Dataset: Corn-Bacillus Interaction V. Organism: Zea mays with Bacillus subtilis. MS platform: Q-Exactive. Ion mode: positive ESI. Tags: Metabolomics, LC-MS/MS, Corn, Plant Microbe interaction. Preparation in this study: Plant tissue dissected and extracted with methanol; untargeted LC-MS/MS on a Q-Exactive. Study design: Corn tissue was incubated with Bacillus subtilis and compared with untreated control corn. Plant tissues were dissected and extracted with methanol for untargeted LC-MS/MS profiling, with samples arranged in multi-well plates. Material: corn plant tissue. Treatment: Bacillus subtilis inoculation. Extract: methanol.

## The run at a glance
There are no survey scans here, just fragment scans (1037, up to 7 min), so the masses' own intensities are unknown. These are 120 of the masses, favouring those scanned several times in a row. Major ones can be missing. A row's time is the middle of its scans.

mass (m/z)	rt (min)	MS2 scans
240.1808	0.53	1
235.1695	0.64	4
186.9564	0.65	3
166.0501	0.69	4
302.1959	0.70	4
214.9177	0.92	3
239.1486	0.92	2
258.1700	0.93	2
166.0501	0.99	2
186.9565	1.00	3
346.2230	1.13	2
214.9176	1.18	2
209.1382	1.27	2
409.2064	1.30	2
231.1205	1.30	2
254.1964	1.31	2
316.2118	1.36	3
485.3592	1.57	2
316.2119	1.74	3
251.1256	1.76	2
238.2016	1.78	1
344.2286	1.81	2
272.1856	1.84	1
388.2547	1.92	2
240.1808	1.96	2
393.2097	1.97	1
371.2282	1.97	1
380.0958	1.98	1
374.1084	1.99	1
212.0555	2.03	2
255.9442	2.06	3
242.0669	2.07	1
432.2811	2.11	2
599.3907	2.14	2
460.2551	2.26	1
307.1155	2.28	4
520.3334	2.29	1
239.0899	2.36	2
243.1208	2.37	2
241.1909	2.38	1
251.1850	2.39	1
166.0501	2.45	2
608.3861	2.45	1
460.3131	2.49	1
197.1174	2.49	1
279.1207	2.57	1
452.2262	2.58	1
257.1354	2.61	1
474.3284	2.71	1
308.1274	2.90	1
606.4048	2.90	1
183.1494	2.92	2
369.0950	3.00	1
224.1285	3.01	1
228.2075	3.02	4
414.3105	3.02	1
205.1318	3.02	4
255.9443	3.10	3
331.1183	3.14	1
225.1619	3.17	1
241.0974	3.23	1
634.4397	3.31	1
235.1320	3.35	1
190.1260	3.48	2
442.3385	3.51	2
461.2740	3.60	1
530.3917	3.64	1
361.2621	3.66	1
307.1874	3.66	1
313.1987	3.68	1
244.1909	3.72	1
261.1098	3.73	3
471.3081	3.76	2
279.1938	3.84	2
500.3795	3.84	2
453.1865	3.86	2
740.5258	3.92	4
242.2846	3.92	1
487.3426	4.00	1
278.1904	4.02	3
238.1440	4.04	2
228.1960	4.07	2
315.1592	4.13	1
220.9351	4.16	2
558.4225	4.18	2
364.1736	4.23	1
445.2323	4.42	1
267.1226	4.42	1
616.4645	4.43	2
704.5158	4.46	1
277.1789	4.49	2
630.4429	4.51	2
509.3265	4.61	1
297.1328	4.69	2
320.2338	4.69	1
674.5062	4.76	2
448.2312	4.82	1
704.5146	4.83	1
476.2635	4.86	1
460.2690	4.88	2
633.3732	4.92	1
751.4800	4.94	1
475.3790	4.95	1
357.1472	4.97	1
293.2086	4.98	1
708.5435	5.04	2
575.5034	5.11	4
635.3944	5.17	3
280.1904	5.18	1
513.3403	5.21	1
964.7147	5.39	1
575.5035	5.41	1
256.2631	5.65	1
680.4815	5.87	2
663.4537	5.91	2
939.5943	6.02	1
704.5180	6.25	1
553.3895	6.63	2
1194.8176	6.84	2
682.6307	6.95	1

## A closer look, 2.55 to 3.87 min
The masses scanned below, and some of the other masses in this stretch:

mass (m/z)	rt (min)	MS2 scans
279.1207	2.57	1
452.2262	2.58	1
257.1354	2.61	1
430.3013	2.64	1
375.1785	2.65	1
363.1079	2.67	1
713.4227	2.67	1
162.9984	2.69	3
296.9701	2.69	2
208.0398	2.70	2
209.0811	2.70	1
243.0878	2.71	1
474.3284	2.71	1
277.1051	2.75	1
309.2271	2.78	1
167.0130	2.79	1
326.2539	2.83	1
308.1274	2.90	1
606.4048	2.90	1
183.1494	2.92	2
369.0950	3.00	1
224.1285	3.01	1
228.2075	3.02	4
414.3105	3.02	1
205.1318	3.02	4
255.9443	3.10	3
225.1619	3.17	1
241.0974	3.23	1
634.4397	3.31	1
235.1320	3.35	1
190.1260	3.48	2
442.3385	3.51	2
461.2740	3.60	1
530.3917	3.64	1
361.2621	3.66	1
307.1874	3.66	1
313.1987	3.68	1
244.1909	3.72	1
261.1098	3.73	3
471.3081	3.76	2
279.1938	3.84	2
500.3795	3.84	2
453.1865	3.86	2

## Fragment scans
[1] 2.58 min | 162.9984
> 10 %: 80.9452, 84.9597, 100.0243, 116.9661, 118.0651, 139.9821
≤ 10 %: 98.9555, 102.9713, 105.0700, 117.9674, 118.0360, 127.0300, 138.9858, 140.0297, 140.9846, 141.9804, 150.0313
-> Likely inorganic or metal-containing ion.

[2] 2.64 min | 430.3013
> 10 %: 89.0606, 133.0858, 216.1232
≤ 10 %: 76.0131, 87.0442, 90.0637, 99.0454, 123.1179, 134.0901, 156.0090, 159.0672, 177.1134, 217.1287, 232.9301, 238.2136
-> Ion formula C19H44NO9+; adduct and structure open. This scan alone may not settle the call.
Fragment ions: 87.0442 = C4H7O2+ | 89.0606 = C4H9O2+ | 133.0858 = C6H13O3+ | 216.1232 = C10H18NO4+

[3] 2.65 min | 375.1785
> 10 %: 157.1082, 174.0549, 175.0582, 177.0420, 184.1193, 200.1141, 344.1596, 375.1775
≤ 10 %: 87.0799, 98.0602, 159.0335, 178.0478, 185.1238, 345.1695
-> Tentative composition C17H23N6O4+.
Fragment ions: 87.0799 = C5H11O+ | 157.1082 = C6H13N4O+ | 174.0549 = C10H8NO2+ | 177.0420 = C9H7NO3+• | 184.1193 = C7H14N5O+ | 200.1141 = C7H14N5O2+ | 344.1596 = C16H20N6O3+• | 375.1775 = C17H23N6O4+ (precursor)

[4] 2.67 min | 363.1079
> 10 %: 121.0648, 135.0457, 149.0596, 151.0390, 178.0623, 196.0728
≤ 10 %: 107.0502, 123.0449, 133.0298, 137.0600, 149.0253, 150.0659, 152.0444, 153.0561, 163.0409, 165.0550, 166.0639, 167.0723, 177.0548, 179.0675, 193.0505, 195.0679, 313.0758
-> Ion C18H19O8+, likely [M+H]+ of C18H18O8; structure open.
Fragment ions: 121.0648 = C8H9O+ | 123.0449 = C7H7O2+ | 137.0600 = C8H9O2+ | 149.0596 = C9H9O2+ | 151.0390 = C8H7O3+ | 165.0550 = C9H9O3+ | 177.0548 = C10H9O3+ | 178.0623 = C10H10O3+• | 193.0505 = C10H9O4+ | 196.0728 = C10H12O4+•
Candidates for C18H18O8 [M+H]+, with the chance of each: COc1cc(C(=O)C(CO)Oc2ccc(C(=O)O)cc2OC)ccc1O (in silico) (0.18) | not listed (0.82)

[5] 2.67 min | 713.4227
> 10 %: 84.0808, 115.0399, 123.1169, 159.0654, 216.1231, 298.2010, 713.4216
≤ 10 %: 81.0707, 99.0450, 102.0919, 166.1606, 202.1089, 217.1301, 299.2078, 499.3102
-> Tentative composition C36H61N2O12+.
Fragment ions: 81.0707 = C6H9+ | 84.0808 = C5H10N+ | 102.0919 = C5H12NO+ | 115.0399 = C5H7O3+ | 123.1169 = C9H15+ | 159.0654 = C7H11O4+ | 216.1231 = C10H18NO4+ | 298.2010 = C16H28NO4+ | 499.3102 = C23H47O11+ | 713.4216 = C36H61N2O12+ (precursor)

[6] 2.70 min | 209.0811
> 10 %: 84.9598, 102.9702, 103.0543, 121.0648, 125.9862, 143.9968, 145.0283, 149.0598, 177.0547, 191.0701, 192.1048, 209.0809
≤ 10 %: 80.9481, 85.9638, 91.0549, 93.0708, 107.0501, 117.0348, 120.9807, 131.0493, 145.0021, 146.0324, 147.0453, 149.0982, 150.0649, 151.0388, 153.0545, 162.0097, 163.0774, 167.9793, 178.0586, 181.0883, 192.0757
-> Ion formula C11H13O4+; adduct and structure open. This scan alone may not settle the call.

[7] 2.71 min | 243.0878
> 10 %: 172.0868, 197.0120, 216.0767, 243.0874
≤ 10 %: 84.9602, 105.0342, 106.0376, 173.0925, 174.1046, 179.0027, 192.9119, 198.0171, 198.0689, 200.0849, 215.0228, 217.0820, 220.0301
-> Tentative composition C12H11N4O2+. This scan alone may not settle the call.

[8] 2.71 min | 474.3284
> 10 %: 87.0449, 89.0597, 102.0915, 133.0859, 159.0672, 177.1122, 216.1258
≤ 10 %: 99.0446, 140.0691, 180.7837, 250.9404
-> Ion formula C21H48NO10+; adduct and structure open. Class: Organooxygen compounds. This scan alone may not settle the call.
Fragment ions: 87.0449 = C4H7O2+ | 89.0597 = C4H9O2+ | 133.0859 = C6H13O3+ | 159.0672 = C10H9NO+• | 177.1122 = C8H17O4+

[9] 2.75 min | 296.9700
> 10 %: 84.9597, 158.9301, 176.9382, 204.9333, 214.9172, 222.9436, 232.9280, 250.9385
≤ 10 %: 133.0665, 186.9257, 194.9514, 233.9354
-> Likely inorganic or metal-containing ion.

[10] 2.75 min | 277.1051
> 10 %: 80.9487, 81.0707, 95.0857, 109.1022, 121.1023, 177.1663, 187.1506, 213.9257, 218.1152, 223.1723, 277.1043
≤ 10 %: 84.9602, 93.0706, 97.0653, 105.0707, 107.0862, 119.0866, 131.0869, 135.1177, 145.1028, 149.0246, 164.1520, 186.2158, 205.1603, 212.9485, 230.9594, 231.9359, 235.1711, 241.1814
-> Tentative composition C13H18NaO5+.

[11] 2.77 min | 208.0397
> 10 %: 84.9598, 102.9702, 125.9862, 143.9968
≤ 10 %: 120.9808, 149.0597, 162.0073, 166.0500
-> Probably not a sample metabolite as such: calcium adduct ion, CaC7H10N3O2+.

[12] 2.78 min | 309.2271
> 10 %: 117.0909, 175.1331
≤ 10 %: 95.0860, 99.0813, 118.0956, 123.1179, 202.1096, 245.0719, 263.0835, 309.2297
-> Ion C15H33O6+, likely [M+H]+ of C15H32O6; structure open. This scan alone may not settle the call.
Fragment ions: 99.0813 = C6H11O+ | 117.0909 = C6H13O2+ | 175.1331 = C9H19O3+ | 309.2297 = C15H33O6+ (precursor)
Candidates for C15H32O6 [M+H]+, with the chance of each: PPG (5), CC(O)COC(C)COC(C)COC(C)COC(C)CO (0.20) | OCCCOCCCOCCCOCCCOCCCO (0.07) | CC(O)COCC(C)OC(C)COCC(C)OC(C)CO (0.03) | not listed (0.70)

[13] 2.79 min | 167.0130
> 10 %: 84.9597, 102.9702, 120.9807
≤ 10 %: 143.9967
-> Likely inorganic or metal-containing ion.

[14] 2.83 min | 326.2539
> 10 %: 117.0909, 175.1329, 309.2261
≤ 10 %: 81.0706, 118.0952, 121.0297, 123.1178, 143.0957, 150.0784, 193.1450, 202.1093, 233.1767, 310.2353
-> Appears at about the same time as scan 12, and together they fit one molecule, C15H32O6, as [M+H]+ there and [M+NH4]+ here. So this ion is probably C15H36NO6+.
Fragment ions: 81.0706 = C6H9+ | 117.0909 = C6H13O2+ | 175.1329 = C9H19O3+ | 309.2261 = C15H33O6+ (NH3 lost)
Candidates for C15H32O6 [M+NH4]+, with the chance of each: OCCCOCCCOCCCOCCCOCCCO (0.09) | PPG (5), CC(O)COC(C)COC(C)COC(C)COC(C)CO (0.06) | not listed (0.85)

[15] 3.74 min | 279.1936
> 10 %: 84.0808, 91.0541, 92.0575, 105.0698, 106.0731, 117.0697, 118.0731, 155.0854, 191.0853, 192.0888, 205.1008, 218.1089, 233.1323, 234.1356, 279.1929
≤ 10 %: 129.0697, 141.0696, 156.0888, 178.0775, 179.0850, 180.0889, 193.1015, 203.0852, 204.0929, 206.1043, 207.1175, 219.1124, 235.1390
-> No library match. Formula: undetermined. Low-mass fragments fit 117.0697 C9H9+, 105.0698 C8H9+, 91.0541 C7H7+, 84.0808 C5H10N+. Often a marker: 91.0541 (benzyl or tropylium), 84.0808 (lysine or pipecolate immonium); isomers are possible.

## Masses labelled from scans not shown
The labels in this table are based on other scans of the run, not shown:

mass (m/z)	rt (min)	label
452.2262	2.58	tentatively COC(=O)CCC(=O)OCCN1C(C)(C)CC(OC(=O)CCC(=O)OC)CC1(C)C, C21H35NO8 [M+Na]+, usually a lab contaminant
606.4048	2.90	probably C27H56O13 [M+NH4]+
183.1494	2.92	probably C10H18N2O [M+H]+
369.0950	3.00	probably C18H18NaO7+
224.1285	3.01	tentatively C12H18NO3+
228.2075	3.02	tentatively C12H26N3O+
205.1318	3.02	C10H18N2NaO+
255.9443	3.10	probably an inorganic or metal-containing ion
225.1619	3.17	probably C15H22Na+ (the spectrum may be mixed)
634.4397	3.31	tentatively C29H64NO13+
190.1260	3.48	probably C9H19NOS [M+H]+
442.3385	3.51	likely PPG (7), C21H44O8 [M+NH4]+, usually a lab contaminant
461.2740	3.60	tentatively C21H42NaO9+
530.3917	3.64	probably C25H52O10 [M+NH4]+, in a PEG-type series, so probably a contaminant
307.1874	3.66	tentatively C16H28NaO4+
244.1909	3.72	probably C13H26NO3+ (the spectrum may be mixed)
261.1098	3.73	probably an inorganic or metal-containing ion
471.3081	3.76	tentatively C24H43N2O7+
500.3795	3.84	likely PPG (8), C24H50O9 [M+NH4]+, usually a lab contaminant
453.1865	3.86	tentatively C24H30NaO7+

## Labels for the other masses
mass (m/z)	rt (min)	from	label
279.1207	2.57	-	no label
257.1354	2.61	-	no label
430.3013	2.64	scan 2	probably C19H44NO9+
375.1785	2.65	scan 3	tentatively C17H23N6O4+
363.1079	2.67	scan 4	probably C18H18O8 [M+H]+
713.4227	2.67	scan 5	tentatively C36H61N2O12+
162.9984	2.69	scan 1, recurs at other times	probably an inorganic or metal-containing ion (perhaps background, or a peak's tail)
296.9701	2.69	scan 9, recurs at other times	probably an inorganic or metal-containing ion (perhaps background, or a peak's tail)
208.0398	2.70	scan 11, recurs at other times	probably a calcium adduct ion (perhaps background, or a peak's tail)
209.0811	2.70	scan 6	probably C11H13O4+
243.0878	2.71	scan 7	tentatively C12H11N4O2+
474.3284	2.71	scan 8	probably C21H48NO10+
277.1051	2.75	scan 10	tentatively C13H18NaO5+
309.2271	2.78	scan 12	probably C15H32O6 [M+H]+
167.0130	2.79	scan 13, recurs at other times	probably an inorganic or metal-containing ion (perhaps background, or a peak's tail)
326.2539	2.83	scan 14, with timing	probably [M+NH4]+ of the molecule that gives 309.2271 (C15H32O6)
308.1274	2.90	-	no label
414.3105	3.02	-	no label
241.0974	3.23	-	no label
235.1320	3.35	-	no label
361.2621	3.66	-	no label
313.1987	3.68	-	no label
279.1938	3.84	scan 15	no label

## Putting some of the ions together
- At 2.78 min, 2 masses probably come from one molecule, C15H32O6: 309.2271 [M+H]+ and 326.2539 [M+NH4]+.